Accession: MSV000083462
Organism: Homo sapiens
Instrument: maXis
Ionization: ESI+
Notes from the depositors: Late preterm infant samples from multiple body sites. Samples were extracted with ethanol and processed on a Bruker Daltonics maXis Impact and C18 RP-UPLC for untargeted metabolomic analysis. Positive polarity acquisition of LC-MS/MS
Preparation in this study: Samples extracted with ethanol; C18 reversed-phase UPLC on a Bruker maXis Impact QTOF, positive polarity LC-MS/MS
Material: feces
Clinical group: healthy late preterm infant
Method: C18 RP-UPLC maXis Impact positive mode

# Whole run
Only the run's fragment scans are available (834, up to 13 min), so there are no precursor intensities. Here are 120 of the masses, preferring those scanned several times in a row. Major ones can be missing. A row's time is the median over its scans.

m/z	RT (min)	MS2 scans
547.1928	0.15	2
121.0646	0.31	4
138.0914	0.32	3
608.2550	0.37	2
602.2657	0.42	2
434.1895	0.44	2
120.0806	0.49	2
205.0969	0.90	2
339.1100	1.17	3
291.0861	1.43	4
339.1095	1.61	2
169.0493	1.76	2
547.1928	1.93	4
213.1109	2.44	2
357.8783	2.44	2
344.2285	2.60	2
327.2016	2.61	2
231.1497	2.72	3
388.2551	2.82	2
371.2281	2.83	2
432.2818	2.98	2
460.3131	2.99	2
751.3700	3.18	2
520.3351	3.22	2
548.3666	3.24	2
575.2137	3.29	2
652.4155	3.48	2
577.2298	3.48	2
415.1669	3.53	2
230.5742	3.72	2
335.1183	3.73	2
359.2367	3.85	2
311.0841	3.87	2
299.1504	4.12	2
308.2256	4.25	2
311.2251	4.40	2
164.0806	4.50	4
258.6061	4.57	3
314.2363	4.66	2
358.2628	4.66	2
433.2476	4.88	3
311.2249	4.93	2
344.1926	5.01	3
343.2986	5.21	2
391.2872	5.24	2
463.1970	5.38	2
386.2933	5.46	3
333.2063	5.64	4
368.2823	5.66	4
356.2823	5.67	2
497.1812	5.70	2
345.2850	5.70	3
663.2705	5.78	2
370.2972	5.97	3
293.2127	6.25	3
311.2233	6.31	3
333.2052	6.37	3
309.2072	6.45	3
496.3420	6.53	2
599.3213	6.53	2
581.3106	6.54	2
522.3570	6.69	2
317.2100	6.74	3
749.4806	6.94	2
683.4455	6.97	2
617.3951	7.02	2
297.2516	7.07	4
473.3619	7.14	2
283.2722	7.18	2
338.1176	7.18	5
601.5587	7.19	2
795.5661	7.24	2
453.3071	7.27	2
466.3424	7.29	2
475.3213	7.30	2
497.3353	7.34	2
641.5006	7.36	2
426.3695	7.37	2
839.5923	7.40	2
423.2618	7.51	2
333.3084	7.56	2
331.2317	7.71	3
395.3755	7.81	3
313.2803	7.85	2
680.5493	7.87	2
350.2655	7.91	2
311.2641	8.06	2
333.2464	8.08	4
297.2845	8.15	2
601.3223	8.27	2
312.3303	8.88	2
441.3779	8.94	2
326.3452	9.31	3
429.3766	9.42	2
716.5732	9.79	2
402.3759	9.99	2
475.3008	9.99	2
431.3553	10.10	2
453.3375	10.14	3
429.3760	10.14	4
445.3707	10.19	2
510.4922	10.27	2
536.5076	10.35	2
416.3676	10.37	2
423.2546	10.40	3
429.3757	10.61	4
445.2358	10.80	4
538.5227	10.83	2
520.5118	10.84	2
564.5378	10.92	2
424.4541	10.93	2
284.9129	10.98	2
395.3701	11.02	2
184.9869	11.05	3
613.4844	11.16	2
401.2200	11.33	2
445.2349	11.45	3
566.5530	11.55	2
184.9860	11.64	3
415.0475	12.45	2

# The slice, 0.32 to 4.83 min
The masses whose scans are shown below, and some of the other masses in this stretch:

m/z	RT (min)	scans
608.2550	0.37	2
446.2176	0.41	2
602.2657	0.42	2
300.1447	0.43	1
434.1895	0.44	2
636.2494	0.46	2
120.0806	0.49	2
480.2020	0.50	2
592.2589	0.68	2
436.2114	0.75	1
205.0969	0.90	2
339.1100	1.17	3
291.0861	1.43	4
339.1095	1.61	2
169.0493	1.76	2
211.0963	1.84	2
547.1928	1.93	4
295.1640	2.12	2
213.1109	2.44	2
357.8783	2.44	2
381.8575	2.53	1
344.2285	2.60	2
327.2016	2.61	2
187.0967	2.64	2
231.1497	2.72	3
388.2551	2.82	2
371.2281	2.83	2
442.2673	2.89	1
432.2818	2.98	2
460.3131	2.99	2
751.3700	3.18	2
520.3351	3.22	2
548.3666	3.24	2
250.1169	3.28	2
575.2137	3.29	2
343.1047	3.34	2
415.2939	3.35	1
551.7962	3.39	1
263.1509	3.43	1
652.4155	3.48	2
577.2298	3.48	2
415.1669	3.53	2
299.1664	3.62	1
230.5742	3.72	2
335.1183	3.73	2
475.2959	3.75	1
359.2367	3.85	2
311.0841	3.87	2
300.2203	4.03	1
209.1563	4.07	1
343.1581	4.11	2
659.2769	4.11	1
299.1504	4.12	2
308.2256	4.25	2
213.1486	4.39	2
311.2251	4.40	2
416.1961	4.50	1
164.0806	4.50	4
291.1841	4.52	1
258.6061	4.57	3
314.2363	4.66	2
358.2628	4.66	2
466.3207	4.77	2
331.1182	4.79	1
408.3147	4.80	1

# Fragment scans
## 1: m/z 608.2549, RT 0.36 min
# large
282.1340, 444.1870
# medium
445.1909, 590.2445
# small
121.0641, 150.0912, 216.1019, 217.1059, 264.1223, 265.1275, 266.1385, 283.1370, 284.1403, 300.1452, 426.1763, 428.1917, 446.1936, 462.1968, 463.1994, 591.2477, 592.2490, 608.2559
Likely formula C26H41NO15 ([M+H]+, ion C26H42NO15+). (p = 0.94). Likely class: Organooxygen compounds.
Fragment ions: 121.0641 = C8H9O+; 216.1019 = C13H14NO2+; 264.1223 = C14H18NO4+; 282.1340 = C14H20NO5+; 426.1763 = C20H28NO9+; 428.1917 = C20H30NO9+; 444.1870 = C20H30NO10+; 462.1968 = C20H32NO11+; 590.2445 = C26H40NO14+ (loss of H2O); 608.2559 = C26H42NO15+ (precursor)

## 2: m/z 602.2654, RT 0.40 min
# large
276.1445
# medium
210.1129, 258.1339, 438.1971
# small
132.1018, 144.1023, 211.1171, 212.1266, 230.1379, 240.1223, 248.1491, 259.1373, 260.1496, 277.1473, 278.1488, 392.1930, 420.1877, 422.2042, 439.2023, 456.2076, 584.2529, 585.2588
Likely formula C24H43NO16 ([M+H]+, ion C24H44NO16+). (p = 0.97).
Fragment ions: 132.1018 = C6H14NO2+; 144.1023 = C7H14NO2+; 210.1129 = C11H16NO3+; 230.1379 = C11H20NO4+; 248.1491 = C11H22NO5+; 258.1339 = C12H20NO5+; 276.1445 = C12H22NO6+; 438.1971 = C18H32NO11+; 584.2529 = C24H42NO15+ (loss of H2O)

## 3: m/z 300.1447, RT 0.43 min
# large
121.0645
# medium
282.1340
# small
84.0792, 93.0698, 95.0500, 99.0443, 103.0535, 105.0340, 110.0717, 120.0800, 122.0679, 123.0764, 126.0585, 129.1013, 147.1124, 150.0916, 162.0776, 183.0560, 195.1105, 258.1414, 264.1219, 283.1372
Likely formula C14H21NO6 ([M+H]+, ion C14H22NO6+). (p = 0.95).
Fragment ions: 93.0698 = C7H9+; 103.0535 = C8H7+; 120.0800 = C8H10N+; 121.0645 = C8H9O+; 150.0916 = C9H12NO+; 162.0776 = C6H12NO4+; 264.1219 = C14H18NO4+ (loss of 2 H2O); 282.1340 = C14H20NO5+ (loss of H2O)
Chance of each structure for C14H21NO6 [M+H]+: Oc1ccc(CCNCC2(O)OCC(O)C(O)C2O)cc1 (in silico), p=6%; OCC1OC(O)(CNCCc2ccc(O)cc2)C(O)C1O (in silico), p=5%; none of these, p=89%

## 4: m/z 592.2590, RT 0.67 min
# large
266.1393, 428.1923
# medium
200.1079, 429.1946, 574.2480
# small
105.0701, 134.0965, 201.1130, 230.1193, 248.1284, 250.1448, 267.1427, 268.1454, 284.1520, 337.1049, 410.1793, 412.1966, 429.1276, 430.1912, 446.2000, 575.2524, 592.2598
Likely formula C26H41NO14 ([M+H]+, ion C26H42NO14+). (p = 0.98). Likely class: Organooxygen compounds.
Fragment ions: 134.0965 = C9H12N+; 200.1079 = C13H14NO+; 248.1284 = C14H18NO3+; 266.1393 = C14H20NO4+; 410.1793 = C20H28NO8+; 412.1966 = C20H30NO8+; 428.1923 = C20H30NO9+; 574.2480 = C26H40NO13+ (loss of H2O); 592.2598 = C26H42NO14+ (precursor)

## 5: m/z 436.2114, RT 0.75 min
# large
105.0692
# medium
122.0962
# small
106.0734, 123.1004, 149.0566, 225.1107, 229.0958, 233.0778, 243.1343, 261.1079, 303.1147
Tentative formulas, best first: C21H30N3O7+ 0.15. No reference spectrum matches.

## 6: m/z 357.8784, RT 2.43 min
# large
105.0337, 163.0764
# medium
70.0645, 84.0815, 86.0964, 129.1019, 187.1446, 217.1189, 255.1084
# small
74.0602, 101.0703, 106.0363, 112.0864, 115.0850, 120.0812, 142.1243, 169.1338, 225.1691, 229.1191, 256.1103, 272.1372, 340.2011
Fragments with one fitting formula: 115.0850 C5H11N2O+, 101.0703 C4H9N2O+, 86.0964 C5H12N+, 84.0815 C5H10N+, 74.0602 C3H8NO+, 70.0645 C4H8N+. Commonly read as 86.0964 (leucine or isoleucine immonium), 84.0815 (lysine or pipecolate immonium), 70.0645 (proline immonium), though other structures fit. No confident formula. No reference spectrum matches.

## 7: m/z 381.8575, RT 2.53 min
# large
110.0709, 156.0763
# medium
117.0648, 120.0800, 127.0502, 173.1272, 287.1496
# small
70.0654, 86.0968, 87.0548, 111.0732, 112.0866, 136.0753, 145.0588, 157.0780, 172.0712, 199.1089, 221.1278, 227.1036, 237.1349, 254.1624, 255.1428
Fragments with one fitting formula: 117.0648 C4H9N2O2+, 87.0548 C3H7N2O+, 86.0968 C5H12N+, 70.0654 C4H8N+. No confident formula. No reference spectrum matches.

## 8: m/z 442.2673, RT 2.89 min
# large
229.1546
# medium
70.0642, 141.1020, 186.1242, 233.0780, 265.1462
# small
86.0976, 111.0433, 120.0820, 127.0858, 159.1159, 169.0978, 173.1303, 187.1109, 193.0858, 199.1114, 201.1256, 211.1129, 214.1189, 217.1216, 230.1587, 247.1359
Likely formula C20H35N5O6 ([M+H]+, ion C20H36N5O6+). (p = 0.94).
Fragment ions: 70.0642 = C4H8N+; 86.0976 = C5H12N+; 111.0433 = C6H7O2+; 120.0820 = C8H10N+; 127.0858 = C6H11N2O+; 141.1020 = C7H13N2O+; 159.1159 = C12H15+; 169.0978 = C8H13N2O2+; 173.1303 = C8H17N2O2+; 186.1242 = C8H16N3O2+; 193.0858 = C11H13O3+; 199.1114 = C14H15O+; 211.1129 = C15H15O+; 214.1189 = C9H16N3O3+; 217.1216 = C14H17O2+; 229.1546 = C11H21N2O3+; 233.0780 = C8H13N2O6+
Chance of each structure for C20H35N5O6 [M+H]+: CC(C)CC(NC(=O)C1CCCN1C(=O)C(NC(=O)C(N)CC(N)=O)C(C)C)C(=O)O (in silico), p=7%; CCC(C)C(NC(=O)C1CCCN1C(=O)C(NC(=O)C(N)CC(N)=O)C(C)C)C(=O)O (in silico), p=6%; none of these, p=87%

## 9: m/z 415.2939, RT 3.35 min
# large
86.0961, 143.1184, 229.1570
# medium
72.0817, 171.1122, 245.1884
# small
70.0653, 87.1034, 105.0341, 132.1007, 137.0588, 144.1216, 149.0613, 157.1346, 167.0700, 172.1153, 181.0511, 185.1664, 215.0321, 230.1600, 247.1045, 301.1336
[M+H]+ of C20H38N4O5; a weak lead is CC(C)CC(NC(=O)C(CC(C)C)NC(=O)C(NC(=O)C(C)N)C(C)C)C(=O)O or something close to it. (p = 0.50). Likely class: Polypeptides.
Fragment ions: 70.0653 = C4H8N+; 72.0817 = C4H10N+; 86.0961 = C5H12N+; 105.0341 = C7H5O+; 143.1184 = C7H15N2O+; 149.0613 = C9H9O2+; 157.1346 = C8H17N2O+; 167.0700 = C9H11O3+; 171.1122 = C8H15N2O2+; 185.1664 = C10H21N2O+; 229.1570 = C11H21N2O3+; 247.1045 = C8H15N4O5+

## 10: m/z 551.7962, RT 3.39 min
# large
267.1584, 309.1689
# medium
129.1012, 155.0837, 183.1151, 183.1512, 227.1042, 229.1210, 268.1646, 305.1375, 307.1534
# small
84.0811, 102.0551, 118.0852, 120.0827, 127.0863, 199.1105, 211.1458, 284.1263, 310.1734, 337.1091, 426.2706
Fragments with one fitting formula: 118.0852 C5H12NO2+, 102.0551 C4H8NO2+, 84.0811 C5H10N+. No confident formula. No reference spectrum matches.

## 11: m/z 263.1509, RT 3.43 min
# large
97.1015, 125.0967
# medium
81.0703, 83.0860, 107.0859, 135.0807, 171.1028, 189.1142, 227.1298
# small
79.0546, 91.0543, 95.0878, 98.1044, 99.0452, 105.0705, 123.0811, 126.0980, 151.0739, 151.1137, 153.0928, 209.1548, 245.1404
Tentative: MG 9:1;O2 (C12H22O6, [M+H]+). Class: monoacylglycerol.
Fragment ions: 79.0546 = C6H7+; 81.0703 = C6H9+; 83.0860 = C6H11+; 91.0543 = C7H7+; 97.1015 = C7H13+; 107.0859 = C8H11+; 125.0967 = C8H13O+; 135.0807 = C9H11O+; 153.0928 = C9H13O2+; 171.1028 = C9H15O3+ (loss of C3H8O3); 189.1142 = C9H17O4+ (loss of C3H6O2); 227.1298 = C12H19O4+ (loss of 2 H2O); 245.1404 = C12H21O5+ (loss of H2O)

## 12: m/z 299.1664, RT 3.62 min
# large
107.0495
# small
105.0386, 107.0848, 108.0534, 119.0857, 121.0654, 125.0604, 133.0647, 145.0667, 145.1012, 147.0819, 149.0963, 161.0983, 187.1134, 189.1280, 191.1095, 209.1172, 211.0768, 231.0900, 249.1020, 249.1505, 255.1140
The ion is C19H23O3+. (p = 1.00).
Fragment ions: 107.0495 = C7H7O+; 121.0654 = C8H9O+; 125.0604 = C7H9O2+; 133.0647 = C9H9O+; 145.0667 = C10H9O+; 145.1012 = C11H13+; 147.0819 = C10H11O+; 149.0963 = C10H13O+; 161.0983 = C11H13O+; 187.1134 = C13H15O+; 189.1280 = C13H17O+; 209.1172 = C12H17O3+ (loss of C7H6); 211.0768 = C14H11O2+ (loss of C5H12O); 249.1505 = C15H21O3+ (loss of C4H2)

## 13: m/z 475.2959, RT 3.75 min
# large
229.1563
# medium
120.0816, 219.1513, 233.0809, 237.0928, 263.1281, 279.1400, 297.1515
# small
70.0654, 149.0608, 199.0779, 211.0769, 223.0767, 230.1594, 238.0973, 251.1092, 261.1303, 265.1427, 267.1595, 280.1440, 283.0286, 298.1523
Likely formula C25H38N4O5 ([M+H]+, ion C25H39N4O5+). A better scan would help confirm this. (p = 0.84).
Fragment ions: 70.0654 = C4H8N+; 120.0816 = C8H10N+; 149.0608 = C9H9O2+; 199.0779 = C13H11O2+; 211.0769 = C14H11O2+; 219.1513 = C13H19N2O+; 223.0767 = C15H11O2+; 229.1563 = C11H21N2O3+; 237.0928 = C16H13O2+; 251.1092 = C17H15O2+; 261.1303 = C19H17O+; 263.1281 = C15H19O4+; 265.1427 = C15H21O4+
Chance of each structure for C25H38N4O5 [M+H]+: CCC(C)C(NC(=O)C1CCCN1C(=O)C(Cc1ccccc1)NC(=O)C(N)C(C)C)C(=O)O (in silico), p=10%; CC(C)CC(NC(=O)C1CCCN1C(=O)C(Cc1ccccc1)NC(=O)C(N)C(C)C)C(=O)O (in silico), p=4%; none of these, p=86%

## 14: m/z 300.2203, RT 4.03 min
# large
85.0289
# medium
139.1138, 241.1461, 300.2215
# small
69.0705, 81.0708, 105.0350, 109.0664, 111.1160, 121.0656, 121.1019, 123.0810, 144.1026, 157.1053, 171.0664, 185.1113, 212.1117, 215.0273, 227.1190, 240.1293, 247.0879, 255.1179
The ion is C16H30NO4+. (p = 1.00). Likely class: Fatty Acyls.
Fragment ions: 69.0705 = C5H9+; 85.0289 = C4H5O2+; 105.0350 = C7H5O+; 121.0656 = C8H9O+; 121.1019 = C9H13+; 123.0810 = C8H11O+; 139.1138 = C9H15O+; 144.1026 = C7H14NO2+; 171.0664 = C8H11O4+; 241.1461 = C13H21O4+ (loss of C3H9N)

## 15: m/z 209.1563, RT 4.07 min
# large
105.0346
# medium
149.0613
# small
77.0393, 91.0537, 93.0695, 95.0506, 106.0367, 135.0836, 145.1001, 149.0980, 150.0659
The ion is C13H21O2+. (p = 1.00).
Fragment ions: 77.0393 = C6H5+; 95.0506 = C6H7O+; 105.0346 = C7H5O+

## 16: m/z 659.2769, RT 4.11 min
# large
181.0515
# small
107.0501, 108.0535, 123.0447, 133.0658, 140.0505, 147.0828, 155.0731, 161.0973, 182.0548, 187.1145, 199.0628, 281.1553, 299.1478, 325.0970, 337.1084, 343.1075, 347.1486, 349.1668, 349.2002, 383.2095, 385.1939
The ion is C34H43O13+. (p = 0.91).
Fragment ions: 107.0501 = C7H7O+; 181.0515 = C9H9O4+; 199.0628 = C9H11O5+

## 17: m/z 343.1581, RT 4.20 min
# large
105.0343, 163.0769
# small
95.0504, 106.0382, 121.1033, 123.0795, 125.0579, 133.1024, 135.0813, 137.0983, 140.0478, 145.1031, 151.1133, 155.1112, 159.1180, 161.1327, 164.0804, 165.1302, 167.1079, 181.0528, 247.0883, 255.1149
The ion is C20H23O5+. (p = 0.99). Likely class: Benzene and substituted derivatives.
Fragment ions: 95.0504 = C6H7O+; 105.0343 = C7H5O+; 121.1033 = C9H13+; 123.0795 = C8H11O+; 135.0813 = C9H11O+; 163.0769 = C10H11O2+

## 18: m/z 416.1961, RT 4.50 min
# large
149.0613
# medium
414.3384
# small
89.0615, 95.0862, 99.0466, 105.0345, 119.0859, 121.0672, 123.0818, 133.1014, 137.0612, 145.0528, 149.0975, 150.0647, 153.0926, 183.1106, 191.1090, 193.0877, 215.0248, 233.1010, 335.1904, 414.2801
Likely formula C19H26O9 ([M+NH4]+, ion C19H30NO9+). (p = 0.91). Likely class: Benzene and substituted derivatives.
Fragment ions: 95.0862 = C7H11+; 105.0345 = C7H5O+; 123.0818 = C8H11O+; 149.0613 = C9H9O2+; 149.0975 = C10H13O+; 193.0877 = C11H13O3+; 233.1010 = C10H17O6+
Chance of each structure for C19H26O9 [M+NH4]+: O=C(CCC(=O)OCCOCCOC(=O)c1ccccc1)OCCOCCO (in silico), p=21%; none of these, p=79%

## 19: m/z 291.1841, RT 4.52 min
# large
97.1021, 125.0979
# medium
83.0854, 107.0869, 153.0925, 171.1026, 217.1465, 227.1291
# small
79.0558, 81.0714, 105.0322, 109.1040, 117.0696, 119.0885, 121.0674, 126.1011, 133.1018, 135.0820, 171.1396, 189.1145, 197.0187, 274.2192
Likely formula C14H26O6 ([M+H]+, ion C14H27O6+). (p = 0.95).
Fragment ions: 79.0558 = C6H7+; 81.0714 = C6H9+; 83.0854 = C6H11+; 97.1021 = C7H13+; 105.0322 = C7H5O+; 107.0869 = C8H11+; 117.0696 = C9H9+; 125.0979 = C8H13O+; 133.1018 = C10H13+; 135.0820 = C9H11O+; 153.0925 = C9H13O2+; 171.1026 = C9H15O3+; 171.1396 = C10H19O2+; 189.1145 = C9H17O4+; 217.1465 = C11H21O4+ (loss of C3H6O2); 227.1291 = C12H19O4+
Chance of each structure for C14H26O6 [M+H]+: 9-O-(2,3-dihydroxypropyl) 1-O-ethyl nonanedioate, CCOC(=O)CCCCCCCC(=O)OCC(O)CO (in silico), p=18%; none of these, p=82%

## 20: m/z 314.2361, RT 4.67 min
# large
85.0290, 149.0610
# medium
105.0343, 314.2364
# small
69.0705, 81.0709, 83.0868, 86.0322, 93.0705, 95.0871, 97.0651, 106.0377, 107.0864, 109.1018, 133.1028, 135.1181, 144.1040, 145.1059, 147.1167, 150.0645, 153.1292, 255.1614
The ion is C17H32NO4+. (p = 0.93).
Fragment ions: 85.0290 = C4H5O2+; 105.0343 = C7H5O+; 107.0864 = C8H11+; 135.1181 = C10H15+; 144.1040 = C7H14NO2+; 149.0610 = C9H9O2+; 153.1292 = C10H17O+; 255.1614 = C14H23O4+ (loss of C3H9N); 314.2364 = C17H32NO4+ (precursor)

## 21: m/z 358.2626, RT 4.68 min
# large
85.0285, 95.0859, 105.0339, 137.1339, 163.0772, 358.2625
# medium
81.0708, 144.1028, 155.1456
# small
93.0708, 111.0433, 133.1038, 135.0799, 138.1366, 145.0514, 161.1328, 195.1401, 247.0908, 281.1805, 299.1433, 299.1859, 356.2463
CAR 12:1;O, C19H35NO5, [M+H]+; acylcarnitine by its class-specific fragments. The places of the oxygens and of any double bond are not determined.
Fragment ions: 81.0708 = C6H9+; 85.0285 = C4H5O2+; 93.0708 = C7H9+; 95.0859 = C7H11+; 105.0339 = C7H5O+; 111.0433 = C6H7O2+; 135.0799 = C9H11O+; 137.1339 = C10H17+; 144.1028 = C7H14NO2+; 145.0514 = C6H9O4+; 161.1328 = C12H17+; 163.0772 = C10H11O2+; 195.1401 = C12H19O2+; 299.1859 = C16H27O5+ (loss of C3H9N); 358.2625 = C19H36NO5+ (precursor)

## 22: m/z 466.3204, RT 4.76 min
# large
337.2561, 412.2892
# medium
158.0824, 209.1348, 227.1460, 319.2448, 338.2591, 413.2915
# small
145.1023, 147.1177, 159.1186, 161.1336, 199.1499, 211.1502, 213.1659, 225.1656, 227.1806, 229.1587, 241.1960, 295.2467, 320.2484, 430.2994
Formula C26H43NO6, ion [M+H]+. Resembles glycocholic acid (CC(CCC(=O)NCC(=O)O)C1CCC2C3C(O)CC4CC(O)CCC4(C)C3CC(O)C12C) but not peak for peak; possibly an isomer. The isomer glycohyocholic acid (CC(CCC(=O)NCC(=O)O)C1CCC2C3C(O)C(O)C4CC(O)CCC4(C)C3CCC12C) fits about as well. Class: Lipids and lipid-like molecules / Steroids and steroid derivatives.
Fragment ions: 158.0824 = C7H12NO3+; 159.1186 = C12H15+; 199.1499 = C15H19+; 209.1348 = C16H17+; 211.1502 = C16H19+; 213.1659 = C16H21+; 225.1656 = C17H21+; 227.1460 = C16H19O+; 227.1806 = C17H23+; 229.1587 = C16H21O+; 241.1960 = C18H25+; 412.2892 = C26H38NO3+ (loss of 3 H2O); 430.2994 = C26H40NO4+ (loss of 2 H2O)

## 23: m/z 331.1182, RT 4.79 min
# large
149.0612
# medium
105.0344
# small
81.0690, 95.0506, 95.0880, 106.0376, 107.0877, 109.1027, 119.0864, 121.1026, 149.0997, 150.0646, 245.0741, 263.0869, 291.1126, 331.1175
Likely formula C18H18O6 ([M+H]+, ion C18H19O6+). (p = 0.93). Likely class: Benzene and substituted derivatives.
Fragment ions: 105.0344 = C7H5O+; 149.0612 = C9H9O2+; 331.1175 = C18H19O6+ (precursor)
Chance of each structure for C18H18O6 [M+H]+: O=C(OCCOOCCOC(=O)c1ccccc1)c1ccccc1 (in silico), p=11%; O=C(OCCOCCOC(=O)c1ccccc1O)c1ccccc1 (in silico), p=4%; none of these, p=85%

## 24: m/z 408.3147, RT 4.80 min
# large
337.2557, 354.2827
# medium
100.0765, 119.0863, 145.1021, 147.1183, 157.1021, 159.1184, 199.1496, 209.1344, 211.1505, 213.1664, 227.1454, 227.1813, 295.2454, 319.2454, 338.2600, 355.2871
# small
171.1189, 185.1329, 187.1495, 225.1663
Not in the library, but it fragments like glycocholic acid (CC(CCC(=O)NCC(=O)O)C1CCC2C3C(O)CC4CC(O)CCC4(C)C3CC(O)C12C) offset by -58.0055 = -C2H2O2. That gives C24H41NO4 ([M+H]+). The link is tentative.
Fragment ions: 100.0765 = C5H10NO+; 119.0863 = C9H11+; 145.1021 = C11H13+; 147.1183 = C11H15+; 157.1021 = C12H13+; 159.1184 = C12H15+; 171.1189 = C13H15+; 185.1329 = C14H17+; 199.1496 = C15H19+; 209.1344 = C16H17+; 211.1505 = C16H19+; 213.1664 = C16H21+; 295.2454 = C22H31+; 319.2454 = C24H31+; 337.2557 = C24H33O+; 354.2827 = C24H36NO+ (loss of 3 H2O)

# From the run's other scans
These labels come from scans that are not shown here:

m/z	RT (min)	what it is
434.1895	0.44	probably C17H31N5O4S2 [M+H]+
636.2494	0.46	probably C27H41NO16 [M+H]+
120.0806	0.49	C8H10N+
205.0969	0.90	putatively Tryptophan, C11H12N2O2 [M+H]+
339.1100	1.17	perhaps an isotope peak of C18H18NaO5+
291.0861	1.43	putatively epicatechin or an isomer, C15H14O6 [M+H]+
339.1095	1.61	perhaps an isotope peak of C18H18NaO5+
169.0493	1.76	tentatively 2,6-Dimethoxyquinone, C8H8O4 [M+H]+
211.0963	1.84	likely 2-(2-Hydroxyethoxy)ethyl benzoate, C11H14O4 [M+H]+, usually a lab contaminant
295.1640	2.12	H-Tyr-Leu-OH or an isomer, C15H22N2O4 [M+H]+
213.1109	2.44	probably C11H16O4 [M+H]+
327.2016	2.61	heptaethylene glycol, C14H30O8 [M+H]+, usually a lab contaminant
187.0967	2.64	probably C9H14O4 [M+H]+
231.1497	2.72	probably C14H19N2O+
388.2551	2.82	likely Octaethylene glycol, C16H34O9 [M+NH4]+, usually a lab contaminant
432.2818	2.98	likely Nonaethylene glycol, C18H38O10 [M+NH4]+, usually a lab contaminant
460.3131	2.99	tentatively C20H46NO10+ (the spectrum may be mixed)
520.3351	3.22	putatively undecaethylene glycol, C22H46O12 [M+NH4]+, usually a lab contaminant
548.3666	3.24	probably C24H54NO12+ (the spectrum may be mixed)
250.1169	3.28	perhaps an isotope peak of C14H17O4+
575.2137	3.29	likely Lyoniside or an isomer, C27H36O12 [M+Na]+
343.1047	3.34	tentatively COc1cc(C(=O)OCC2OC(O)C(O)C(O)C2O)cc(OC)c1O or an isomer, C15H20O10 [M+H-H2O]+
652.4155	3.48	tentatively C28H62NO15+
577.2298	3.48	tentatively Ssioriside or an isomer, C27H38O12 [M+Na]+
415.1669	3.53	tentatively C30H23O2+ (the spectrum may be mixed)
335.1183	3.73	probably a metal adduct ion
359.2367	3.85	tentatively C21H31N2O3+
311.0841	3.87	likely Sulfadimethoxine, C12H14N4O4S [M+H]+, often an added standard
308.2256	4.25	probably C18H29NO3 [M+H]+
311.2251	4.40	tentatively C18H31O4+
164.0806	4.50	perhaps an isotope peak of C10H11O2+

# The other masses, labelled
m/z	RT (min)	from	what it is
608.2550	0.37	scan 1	probably C26H41NO15 [M+H]+
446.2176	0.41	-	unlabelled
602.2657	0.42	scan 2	probably C24H43NO16 [M+H]+
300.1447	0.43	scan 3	probably C14H21NO6 [M+H]+
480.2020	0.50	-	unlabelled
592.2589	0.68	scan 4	probably C26H41NO14 [M+H]+
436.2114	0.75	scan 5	unlabelled
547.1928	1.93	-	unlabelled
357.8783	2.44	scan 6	unlabelled
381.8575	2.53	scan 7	unlabelled
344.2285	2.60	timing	probably [M+NH4]+ of the molecule that gives 327.2016 (heptaethylene glycol), usually a lab contaminant
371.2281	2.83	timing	probably [M+H]+ of the molecule that gives 388.2551 (likely Octaethylene glycol), usually a lab contaminant
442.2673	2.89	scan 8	probably C20H35N5O6 [M+H]+
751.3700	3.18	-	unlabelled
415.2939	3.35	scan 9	tentatively CC(C)CC(NC(=O)C(CC(C)C)NC(=O)C(NC(=O)C(C)N)C(C)C)C(=O)O or an isomer, C20H38N4O5 [M+H]+
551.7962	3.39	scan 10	unlabelled
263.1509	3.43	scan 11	tentatively MG 9:1;O2 or an isomer, C12H22O6 [M+H]+
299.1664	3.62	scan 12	C19H23O3+
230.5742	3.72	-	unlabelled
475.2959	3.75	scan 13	probably C25H38N4O5 [M+H]+
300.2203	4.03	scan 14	C16H30NO4+
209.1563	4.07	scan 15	C13H21O2+
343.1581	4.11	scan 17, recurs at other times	C20H23O5+ (perhaps background, or a peak's tail)
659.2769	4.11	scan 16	C34H43O13+
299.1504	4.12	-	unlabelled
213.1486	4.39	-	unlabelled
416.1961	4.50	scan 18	probably C19H26O9 [M+NH4]+
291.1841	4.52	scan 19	probably C14H26O6 [M+H]+
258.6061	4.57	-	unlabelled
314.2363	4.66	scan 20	C17H32NO4+
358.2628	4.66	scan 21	CAR 12:1;O, C19H35NO5 [M+H]+
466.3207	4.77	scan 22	tentatively glycocholic acid or an isomer, C26H43NO6 [M+H]+
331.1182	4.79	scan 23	probably C18H18O6 [M+H]+
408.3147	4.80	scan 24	probably C24H41NO4 [M+H]+

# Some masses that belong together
- At 2.61 min, 2 masses probably come from one molecule, heptaethylene glycol (C14H30O8), usually a lab contaminant: 327.2016 [M+H]+ and 344.2285 [M+NH4]+.
- At 2.82 min, 2 masses probably come from one molecule, likely Octaethylene glycol (C16H34O9), usually a lab contaminant: 388.2551 [M+NH4]+ and 371.2281 [M+H]+.